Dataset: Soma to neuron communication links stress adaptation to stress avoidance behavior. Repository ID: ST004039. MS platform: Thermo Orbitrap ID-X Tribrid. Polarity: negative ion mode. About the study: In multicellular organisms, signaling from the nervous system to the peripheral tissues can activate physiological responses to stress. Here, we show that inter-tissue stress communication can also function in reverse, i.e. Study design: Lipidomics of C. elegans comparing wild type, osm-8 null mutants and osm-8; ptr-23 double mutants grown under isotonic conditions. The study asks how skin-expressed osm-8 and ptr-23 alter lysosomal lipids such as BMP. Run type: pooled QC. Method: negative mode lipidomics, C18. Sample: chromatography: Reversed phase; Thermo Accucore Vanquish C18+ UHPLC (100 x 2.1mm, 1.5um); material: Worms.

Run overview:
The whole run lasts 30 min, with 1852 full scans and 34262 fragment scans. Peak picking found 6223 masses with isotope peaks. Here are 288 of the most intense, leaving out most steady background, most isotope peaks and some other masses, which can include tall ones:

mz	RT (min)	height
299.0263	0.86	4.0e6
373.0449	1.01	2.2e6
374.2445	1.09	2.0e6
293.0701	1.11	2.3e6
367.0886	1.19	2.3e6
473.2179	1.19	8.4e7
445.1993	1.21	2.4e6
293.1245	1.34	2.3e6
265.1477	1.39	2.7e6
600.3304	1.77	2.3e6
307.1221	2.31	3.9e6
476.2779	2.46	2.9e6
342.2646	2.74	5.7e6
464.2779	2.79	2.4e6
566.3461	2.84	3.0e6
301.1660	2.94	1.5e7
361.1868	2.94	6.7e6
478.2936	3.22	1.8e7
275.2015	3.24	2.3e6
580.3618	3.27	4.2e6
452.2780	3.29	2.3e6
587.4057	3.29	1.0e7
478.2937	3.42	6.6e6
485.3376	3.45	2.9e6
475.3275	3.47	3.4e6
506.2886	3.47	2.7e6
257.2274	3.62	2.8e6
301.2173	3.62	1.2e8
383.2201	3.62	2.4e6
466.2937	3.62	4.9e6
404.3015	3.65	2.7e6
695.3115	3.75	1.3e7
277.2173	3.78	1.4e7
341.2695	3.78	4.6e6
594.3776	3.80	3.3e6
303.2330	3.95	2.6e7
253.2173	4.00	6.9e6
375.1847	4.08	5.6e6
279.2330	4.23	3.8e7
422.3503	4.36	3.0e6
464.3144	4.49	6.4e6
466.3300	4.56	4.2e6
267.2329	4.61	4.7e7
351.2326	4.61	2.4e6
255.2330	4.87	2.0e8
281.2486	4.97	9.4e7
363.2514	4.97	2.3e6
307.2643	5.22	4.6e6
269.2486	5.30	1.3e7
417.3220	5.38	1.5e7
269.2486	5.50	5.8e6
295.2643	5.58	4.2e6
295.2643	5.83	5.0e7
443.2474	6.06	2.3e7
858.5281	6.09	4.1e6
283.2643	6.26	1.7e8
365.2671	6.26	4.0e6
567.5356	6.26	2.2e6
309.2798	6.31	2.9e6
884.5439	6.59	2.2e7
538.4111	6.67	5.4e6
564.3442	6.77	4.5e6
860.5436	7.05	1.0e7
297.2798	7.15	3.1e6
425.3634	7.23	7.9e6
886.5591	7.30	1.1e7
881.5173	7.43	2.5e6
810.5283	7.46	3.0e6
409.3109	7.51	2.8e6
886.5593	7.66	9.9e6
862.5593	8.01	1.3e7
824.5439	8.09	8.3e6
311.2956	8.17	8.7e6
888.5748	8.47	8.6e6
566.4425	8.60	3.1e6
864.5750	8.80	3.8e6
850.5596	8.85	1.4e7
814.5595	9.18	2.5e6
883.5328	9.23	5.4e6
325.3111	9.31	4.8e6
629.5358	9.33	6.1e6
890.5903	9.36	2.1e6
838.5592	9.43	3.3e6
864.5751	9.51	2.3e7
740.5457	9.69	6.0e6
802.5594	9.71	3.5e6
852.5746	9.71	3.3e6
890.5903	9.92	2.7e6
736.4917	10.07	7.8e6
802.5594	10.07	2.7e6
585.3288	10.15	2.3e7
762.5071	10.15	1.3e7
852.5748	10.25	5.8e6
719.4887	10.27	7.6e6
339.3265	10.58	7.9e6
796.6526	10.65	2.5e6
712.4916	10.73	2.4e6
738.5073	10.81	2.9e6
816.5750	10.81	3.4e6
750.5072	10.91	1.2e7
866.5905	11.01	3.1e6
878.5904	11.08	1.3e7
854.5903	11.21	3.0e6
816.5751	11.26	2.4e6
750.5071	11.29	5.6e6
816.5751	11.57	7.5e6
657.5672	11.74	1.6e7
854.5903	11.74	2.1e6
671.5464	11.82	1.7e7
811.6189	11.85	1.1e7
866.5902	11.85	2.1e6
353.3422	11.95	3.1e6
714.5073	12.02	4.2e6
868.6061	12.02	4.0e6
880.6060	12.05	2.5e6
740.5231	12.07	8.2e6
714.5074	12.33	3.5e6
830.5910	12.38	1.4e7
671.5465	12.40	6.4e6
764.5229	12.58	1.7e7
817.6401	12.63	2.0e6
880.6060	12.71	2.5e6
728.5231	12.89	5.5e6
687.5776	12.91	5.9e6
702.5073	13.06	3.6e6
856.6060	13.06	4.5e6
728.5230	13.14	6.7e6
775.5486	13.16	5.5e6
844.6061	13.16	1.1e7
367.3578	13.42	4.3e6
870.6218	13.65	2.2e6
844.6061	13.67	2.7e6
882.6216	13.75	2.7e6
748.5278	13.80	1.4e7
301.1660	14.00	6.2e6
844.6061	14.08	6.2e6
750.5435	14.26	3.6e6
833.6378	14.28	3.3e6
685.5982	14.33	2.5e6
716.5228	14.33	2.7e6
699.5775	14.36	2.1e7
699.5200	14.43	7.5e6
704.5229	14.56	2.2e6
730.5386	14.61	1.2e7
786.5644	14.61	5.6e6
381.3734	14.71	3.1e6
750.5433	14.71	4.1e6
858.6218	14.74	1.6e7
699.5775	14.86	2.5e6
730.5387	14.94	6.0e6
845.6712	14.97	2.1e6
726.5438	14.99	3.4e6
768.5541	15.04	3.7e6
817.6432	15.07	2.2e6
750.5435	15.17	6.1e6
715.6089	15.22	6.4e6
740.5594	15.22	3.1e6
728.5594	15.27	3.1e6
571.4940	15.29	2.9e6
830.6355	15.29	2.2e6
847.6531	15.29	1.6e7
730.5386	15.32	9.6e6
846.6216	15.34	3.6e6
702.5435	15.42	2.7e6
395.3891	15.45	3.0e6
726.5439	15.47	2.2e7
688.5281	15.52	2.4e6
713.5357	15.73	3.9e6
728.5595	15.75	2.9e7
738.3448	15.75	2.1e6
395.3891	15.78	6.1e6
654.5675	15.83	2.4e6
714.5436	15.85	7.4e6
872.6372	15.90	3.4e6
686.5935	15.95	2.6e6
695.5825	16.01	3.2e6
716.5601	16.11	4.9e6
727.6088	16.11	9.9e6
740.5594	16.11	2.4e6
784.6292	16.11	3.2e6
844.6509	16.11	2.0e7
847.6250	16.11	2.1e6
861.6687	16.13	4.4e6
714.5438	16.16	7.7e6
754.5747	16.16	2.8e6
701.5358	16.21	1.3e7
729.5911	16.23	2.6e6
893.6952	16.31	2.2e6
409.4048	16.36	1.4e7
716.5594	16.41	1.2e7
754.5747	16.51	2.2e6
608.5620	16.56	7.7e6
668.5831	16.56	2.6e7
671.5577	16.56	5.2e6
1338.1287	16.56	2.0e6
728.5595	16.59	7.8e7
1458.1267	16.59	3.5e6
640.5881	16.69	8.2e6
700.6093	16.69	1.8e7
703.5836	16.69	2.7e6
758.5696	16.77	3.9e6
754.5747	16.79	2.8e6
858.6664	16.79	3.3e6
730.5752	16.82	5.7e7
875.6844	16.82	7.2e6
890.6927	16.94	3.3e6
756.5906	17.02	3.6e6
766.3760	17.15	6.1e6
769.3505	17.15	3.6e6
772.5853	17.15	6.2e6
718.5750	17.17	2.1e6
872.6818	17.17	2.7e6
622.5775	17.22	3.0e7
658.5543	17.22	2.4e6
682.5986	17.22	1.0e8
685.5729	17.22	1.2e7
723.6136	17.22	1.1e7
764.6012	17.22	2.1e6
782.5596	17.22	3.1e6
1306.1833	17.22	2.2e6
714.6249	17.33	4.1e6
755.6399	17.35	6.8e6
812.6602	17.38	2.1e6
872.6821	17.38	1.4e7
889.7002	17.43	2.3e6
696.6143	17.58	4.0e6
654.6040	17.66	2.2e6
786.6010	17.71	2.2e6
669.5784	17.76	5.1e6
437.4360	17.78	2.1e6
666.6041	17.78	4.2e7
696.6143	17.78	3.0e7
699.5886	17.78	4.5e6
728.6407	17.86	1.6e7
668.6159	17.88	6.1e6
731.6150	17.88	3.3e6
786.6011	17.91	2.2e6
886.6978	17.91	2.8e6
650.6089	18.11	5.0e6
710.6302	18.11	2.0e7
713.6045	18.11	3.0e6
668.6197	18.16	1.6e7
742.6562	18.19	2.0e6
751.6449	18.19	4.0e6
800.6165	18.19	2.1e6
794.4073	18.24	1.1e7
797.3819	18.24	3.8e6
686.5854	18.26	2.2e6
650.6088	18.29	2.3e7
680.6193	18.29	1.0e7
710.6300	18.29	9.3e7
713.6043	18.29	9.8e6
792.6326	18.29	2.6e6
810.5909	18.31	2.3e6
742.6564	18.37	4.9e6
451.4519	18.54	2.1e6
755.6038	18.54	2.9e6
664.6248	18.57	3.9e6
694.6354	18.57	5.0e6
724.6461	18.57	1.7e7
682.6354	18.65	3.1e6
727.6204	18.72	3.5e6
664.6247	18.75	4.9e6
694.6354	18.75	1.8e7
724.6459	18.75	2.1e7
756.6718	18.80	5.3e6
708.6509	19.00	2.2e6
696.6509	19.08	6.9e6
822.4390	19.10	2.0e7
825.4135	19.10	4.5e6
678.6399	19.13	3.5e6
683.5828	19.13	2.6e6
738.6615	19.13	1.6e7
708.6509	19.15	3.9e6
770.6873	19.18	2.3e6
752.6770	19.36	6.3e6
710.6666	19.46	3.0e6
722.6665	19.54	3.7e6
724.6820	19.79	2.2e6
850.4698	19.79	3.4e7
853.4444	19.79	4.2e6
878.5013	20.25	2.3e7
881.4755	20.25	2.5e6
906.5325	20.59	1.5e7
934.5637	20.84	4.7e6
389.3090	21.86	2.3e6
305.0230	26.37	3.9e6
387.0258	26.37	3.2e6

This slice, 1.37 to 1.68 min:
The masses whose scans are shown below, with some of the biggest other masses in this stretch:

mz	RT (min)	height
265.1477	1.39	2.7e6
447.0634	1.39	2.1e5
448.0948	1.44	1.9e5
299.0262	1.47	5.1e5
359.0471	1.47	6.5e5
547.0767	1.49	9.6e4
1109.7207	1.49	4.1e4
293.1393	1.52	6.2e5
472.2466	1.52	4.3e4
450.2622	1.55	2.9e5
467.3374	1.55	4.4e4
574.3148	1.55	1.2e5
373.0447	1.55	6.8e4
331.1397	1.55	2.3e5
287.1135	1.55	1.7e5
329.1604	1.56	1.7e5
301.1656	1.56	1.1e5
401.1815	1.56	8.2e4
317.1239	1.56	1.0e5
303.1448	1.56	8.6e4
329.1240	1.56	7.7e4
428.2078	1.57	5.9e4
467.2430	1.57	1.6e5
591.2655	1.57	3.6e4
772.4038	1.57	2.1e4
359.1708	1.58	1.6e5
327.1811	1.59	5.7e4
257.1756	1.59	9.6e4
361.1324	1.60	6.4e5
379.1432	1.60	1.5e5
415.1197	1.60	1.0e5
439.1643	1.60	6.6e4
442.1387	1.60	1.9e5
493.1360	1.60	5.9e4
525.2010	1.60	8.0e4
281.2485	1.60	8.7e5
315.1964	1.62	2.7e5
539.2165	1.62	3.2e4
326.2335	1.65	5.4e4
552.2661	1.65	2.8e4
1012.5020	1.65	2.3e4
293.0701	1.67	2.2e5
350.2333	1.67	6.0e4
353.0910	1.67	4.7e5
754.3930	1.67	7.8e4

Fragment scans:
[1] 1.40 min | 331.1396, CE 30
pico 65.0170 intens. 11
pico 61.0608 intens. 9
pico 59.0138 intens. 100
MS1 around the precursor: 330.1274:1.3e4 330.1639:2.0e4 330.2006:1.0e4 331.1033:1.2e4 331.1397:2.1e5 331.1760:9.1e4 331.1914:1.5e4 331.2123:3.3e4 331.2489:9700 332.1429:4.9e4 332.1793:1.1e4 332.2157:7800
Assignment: Tentative composition C15H23O8-.

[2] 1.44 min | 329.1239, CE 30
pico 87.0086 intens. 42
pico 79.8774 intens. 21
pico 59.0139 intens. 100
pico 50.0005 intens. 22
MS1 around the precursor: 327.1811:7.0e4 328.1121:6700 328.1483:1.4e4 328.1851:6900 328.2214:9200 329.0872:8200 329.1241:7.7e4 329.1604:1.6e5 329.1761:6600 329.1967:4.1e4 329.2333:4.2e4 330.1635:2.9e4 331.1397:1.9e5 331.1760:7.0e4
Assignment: Assigned product ions: 87.0086 C3H3O3-, 59.0139 C2H3O2-. Composition C15H21O8-; not identified further.

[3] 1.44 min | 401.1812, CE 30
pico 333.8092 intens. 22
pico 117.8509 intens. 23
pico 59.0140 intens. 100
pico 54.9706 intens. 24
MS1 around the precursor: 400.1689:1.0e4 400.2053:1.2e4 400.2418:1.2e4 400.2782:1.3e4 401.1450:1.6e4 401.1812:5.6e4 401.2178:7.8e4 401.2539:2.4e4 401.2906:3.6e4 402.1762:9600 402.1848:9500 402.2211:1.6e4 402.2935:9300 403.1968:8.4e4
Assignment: Tentative composition C19H29O9-. The spectrum may be mixed.

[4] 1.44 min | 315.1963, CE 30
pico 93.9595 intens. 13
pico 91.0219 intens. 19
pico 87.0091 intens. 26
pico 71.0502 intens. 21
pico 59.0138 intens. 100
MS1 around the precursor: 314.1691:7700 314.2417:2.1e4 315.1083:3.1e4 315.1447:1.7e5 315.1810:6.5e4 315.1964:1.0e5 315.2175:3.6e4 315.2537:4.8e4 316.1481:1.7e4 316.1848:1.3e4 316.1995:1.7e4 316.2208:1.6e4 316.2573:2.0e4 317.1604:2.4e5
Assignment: Composition C20H27O3-; not identified further. This scan alone may not settle the call. The spectrum may be mixed.

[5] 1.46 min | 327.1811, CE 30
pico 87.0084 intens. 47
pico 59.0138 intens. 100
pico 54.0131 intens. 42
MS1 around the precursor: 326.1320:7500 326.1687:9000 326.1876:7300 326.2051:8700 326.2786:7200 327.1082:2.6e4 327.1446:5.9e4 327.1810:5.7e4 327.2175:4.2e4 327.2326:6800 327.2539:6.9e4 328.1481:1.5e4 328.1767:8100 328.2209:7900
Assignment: Peaks explained: 87.0084 C3H3O3-, 59.0138 C2H3O2-. Tentative composition C17H27O6-. The spectrum may be mixed.

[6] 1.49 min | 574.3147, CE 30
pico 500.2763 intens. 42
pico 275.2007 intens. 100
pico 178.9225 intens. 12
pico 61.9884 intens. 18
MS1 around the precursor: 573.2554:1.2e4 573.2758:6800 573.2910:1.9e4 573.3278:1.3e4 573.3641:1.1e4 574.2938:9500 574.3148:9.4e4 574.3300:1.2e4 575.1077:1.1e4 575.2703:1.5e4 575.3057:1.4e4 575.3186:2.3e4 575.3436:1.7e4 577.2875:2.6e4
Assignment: Tentative composition C28H49NO9P-.

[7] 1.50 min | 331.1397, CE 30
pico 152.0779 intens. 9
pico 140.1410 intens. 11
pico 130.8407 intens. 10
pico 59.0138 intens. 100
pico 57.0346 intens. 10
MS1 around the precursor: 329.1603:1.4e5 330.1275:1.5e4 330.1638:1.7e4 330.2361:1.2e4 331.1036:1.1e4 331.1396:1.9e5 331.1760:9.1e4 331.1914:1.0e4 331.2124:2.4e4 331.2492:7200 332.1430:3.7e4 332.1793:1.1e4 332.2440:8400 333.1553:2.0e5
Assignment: Assigned ions: 59.0138 C2H3O2-, 57.0346 C3H5O-. Composition C15H23O8-; not identified further.

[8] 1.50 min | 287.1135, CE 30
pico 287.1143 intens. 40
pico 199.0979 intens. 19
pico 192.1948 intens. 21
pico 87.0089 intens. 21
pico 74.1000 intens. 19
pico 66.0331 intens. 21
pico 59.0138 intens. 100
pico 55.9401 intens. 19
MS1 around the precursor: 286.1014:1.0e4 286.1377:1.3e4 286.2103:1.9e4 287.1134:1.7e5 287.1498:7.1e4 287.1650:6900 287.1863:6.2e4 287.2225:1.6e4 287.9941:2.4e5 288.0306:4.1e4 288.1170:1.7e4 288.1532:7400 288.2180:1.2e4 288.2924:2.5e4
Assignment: Fragment formulas: 199.0979 C10H15O4-, 87.0089 C3H3O3-, 59.0138 C2H3O2-. Tentative composition C13H19O7-.

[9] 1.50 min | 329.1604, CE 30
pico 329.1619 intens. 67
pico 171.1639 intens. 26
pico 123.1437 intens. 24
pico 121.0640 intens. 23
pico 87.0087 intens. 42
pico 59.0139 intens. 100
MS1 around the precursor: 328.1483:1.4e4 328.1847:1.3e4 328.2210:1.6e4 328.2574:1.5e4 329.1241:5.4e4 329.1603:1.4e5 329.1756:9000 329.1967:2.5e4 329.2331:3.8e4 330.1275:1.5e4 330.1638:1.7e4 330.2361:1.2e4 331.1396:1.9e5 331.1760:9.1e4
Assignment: Fragment formulas: 87.0087 C3H3O3-, 59.0139 C2H3O2-. Tentative composition C16H25O7-.

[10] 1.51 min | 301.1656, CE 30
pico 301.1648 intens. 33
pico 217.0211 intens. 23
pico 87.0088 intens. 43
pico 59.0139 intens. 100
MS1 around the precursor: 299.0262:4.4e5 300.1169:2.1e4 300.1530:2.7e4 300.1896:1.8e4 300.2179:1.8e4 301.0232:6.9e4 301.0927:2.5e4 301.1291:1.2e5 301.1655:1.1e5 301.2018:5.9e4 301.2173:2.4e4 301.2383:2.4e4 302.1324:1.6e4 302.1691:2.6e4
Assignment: Assigned product ions: 87.0088 C3H3O3-, 59.0139 C2H3O2-. Composition C15H25O6-; not identified further.

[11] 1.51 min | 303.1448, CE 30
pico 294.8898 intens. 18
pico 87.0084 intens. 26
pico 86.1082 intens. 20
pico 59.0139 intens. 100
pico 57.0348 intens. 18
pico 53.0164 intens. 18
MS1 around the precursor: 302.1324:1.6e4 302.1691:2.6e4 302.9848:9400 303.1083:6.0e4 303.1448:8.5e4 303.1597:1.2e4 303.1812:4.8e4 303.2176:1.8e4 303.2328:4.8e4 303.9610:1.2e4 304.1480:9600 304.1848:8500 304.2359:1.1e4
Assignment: Assigned ions: 87.0084 C3H3O3-, 59.0139 C2H3O2-, 57.0348 C3H5O-. Tentative composition C14H23O7-. The spectrum may be mixed.

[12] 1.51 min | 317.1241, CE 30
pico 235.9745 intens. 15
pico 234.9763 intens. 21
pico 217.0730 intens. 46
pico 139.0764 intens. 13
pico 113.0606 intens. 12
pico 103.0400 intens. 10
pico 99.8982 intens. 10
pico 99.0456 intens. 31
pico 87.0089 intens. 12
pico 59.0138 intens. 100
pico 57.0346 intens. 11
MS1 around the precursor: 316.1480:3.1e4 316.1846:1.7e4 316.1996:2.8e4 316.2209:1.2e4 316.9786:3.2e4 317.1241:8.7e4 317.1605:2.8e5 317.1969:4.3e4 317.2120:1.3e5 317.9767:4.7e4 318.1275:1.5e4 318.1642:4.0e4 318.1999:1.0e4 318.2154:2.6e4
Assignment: Composition C14H21O8-; not identified further. This scan alone may not settle the call. The spectrum may be mixed.

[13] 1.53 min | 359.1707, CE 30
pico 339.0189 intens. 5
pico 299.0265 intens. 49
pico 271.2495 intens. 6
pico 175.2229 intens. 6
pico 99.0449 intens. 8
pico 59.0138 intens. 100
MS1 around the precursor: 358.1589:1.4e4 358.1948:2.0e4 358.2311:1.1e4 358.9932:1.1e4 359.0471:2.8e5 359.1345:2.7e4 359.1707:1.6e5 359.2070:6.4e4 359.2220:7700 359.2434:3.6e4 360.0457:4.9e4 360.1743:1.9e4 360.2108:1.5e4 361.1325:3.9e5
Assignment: Tentative composition C17H27O8-. This scan alone may not settle the call. The spectrum may be mixed.

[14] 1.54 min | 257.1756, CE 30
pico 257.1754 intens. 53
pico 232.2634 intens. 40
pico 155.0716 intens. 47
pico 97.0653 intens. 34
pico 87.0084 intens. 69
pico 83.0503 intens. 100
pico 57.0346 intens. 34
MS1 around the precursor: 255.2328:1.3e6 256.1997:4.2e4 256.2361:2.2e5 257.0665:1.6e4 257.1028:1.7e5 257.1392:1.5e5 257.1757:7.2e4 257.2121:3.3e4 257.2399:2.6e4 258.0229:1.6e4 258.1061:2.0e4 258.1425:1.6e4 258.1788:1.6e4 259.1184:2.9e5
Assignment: Peaks explained: 155.0716 C8H11O3-, 87.0084 C3H3O3-, 83.0503 C5H7O-. Composition C14H25O4-; not identified further.

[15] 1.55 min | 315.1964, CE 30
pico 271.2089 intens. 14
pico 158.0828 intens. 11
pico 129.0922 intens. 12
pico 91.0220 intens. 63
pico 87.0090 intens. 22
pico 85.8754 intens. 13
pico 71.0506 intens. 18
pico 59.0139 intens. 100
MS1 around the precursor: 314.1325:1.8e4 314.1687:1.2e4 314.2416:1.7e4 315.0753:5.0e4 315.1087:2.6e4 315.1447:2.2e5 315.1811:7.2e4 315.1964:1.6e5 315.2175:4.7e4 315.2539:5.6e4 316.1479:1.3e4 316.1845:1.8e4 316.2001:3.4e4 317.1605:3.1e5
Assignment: Peaks explained: 129.0922 C7H13O2-, 87.0090 C3H3O3-, 71.0506 C4H7O-, 59.0139 C2H3O2-. Tentative composition C20H27O3-. The spectrum may be mixed.
Possible structures for C20H28O3 [M-H]- (probability):
  Euniolide, C=C1C(=O)OC2CC(C)=CCCC(C)=CCCC3(C)OC3CC12 0.06
  CC1=CCCC2(C)OC2CCC(C)=CC2OC(=O)C(C)=C2CC1 0.04
  other 0.90

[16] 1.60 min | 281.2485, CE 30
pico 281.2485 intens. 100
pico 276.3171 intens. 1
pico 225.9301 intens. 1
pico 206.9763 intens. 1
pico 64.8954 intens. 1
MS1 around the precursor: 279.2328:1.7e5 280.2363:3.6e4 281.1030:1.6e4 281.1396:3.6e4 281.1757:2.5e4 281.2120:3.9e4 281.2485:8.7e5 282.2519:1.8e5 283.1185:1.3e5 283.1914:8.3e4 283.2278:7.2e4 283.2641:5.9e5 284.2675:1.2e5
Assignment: Tentative composition C18H33O2-. This scan alone may not settle the call.

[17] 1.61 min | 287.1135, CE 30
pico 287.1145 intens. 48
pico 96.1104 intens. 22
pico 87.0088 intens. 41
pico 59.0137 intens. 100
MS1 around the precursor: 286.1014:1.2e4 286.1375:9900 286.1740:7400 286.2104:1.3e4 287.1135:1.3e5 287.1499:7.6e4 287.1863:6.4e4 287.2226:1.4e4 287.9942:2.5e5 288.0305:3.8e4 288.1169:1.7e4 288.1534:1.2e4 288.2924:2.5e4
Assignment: Assigned product ions: 87.0088 C3H3O3-, 59.0137 C2H3O2-. Tentative composition C13H19O7-. The spectrum may be mixed.

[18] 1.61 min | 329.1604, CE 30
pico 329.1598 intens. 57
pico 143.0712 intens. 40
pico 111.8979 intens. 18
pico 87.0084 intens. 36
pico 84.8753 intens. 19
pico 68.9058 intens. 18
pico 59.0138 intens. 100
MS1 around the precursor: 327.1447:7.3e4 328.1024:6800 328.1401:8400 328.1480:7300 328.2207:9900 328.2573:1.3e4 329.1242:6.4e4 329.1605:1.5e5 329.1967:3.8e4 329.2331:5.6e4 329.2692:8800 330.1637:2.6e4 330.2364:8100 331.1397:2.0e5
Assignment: Composition C16H25O7-; not identified further. This scan alone may not settle the call. The spectrum may be mixed.

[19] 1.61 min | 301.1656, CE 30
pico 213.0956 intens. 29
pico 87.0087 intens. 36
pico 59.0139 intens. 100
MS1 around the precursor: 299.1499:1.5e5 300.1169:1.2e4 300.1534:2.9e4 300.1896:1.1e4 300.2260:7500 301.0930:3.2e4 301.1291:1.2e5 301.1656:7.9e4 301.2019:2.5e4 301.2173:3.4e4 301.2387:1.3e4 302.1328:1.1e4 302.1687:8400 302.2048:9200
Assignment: Peaks explained: 87.0087 C3H3O3-, 59.0139 C2H3O2-. Tentative composition C15H25O6-. The spectrum may be mixed.

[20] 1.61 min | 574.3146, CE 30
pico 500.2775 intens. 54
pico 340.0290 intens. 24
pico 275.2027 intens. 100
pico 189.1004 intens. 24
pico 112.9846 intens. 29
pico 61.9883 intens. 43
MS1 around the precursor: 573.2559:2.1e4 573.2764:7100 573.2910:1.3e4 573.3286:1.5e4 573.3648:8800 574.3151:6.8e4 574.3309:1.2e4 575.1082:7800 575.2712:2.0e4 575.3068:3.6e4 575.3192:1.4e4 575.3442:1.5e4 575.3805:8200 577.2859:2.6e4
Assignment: Formula candidates: C28H49NO9P- 0.81.

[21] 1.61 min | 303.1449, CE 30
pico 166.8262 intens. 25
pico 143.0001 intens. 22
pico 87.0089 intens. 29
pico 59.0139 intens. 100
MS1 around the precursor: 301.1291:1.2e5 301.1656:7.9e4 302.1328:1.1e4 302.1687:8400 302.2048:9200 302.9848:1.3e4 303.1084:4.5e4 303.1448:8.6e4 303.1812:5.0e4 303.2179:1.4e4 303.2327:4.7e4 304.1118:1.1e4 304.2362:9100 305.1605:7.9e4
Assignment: Assigned ions: 87.0089 C3H3O3-, 59.0139 C2H3O2-. Tentative composition C14H23O7-. The spectrum may be mixed.

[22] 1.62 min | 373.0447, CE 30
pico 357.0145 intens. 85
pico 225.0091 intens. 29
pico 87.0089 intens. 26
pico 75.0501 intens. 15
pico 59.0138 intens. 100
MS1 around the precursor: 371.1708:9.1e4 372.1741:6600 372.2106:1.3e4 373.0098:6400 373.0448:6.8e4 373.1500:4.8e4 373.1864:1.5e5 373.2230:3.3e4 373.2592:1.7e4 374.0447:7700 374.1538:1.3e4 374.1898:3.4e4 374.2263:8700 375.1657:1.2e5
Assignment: Formula candidates: C11H19O10P2- 0.41; C12H13N4O8S- 0.16. The spectrum may be mixed.

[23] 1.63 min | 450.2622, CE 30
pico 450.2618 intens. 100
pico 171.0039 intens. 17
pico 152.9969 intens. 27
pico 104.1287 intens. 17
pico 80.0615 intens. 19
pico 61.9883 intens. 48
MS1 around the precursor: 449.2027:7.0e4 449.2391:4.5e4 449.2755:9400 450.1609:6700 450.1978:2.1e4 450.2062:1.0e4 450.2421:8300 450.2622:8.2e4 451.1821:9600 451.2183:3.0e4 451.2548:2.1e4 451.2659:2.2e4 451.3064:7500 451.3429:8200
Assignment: Tentative composition C21H41NO7P-. This scan alone may not settle the call.

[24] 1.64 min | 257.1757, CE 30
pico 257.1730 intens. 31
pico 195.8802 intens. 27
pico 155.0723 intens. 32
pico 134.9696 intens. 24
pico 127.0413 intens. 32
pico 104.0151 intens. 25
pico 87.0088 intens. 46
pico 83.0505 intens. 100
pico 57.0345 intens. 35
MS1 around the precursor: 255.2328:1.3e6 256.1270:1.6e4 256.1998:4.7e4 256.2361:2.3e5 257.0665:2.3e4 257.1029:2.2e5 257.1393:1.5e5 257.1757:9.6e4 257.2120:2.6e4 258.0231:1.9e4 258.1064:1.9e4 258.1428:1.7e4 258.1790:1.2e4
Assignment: Peaks explained: 87.0088 C3H3O3-, 83.0505 C5H7O-. Composition C14H25O4-; not identified further.

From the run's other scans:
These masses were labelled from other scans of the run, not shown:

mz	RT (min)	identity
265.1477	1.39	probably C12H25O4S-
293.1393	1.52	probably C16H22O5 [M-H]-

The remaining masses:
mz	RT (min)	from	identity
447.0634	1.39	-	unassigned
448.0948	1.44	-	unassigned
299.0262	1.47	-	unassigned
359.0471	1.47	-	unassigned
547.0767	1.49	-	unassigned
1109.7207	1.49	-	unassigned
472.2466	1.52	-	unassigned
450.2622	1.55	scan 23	tentatively C21H41NO7P-
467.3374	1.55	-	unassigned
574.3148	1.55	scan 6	tentatively C28H49NO9P-
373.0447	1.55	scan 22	unassigned
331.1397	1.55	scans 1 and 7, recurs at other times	tentatively C15H23O8- (perhaps background, or a peak's tail)
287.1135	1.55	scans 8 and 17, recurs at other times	tentatively C13H19O7- (perhaps background, or a peak's tail)
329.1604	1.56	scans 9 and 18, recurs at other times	tentatively C16H25O7- (perhaps background, or a peak's tail)
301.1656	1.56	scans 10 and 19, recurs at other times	C15H25O6- (perhaps background, or a peak's tail)
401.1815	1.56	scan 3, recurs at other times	tentatively C19H29O9- (the spectrum may be mixed) (perhaps background, or a peak's tail)
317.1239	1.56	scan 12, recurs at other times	probably C14H21O8- (the spectrum may be mixed) (perhaps background, or a peak's tail)
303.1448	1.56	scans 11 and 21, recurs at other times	tentatively C14H23O7- (the spectrum may be mixed) (perhaps background, or a peak's tail)
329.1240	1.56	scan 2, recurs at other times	C15H21O8- (perhaps background, or a peak's tail)
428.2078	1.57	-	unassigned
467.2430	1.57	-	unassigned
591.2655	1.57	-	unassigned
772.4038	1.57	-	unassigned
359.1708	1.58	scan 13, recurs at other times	tentatively C17H27O8- (the spectrum may be mixed) (perhaps background, or a peak's tail)
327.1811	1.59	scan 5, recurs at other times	tentatively C17H27O6- (the spectrum may be mixed) (perhaps background, or a peak's tail)
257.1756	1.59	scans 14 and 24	C14H25O4-
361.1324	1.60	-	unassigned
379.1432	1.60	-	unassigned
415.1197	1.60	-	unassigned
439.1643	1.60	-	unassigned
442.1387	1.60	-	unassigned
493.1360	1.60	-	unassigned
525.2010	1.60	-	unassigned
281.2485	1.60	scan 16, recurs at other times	tentatively C18H33O2- (perhaps background, or a peak's tail)
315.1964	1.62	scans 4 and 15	probably C20H27O3- (the spectrum may be mixed)
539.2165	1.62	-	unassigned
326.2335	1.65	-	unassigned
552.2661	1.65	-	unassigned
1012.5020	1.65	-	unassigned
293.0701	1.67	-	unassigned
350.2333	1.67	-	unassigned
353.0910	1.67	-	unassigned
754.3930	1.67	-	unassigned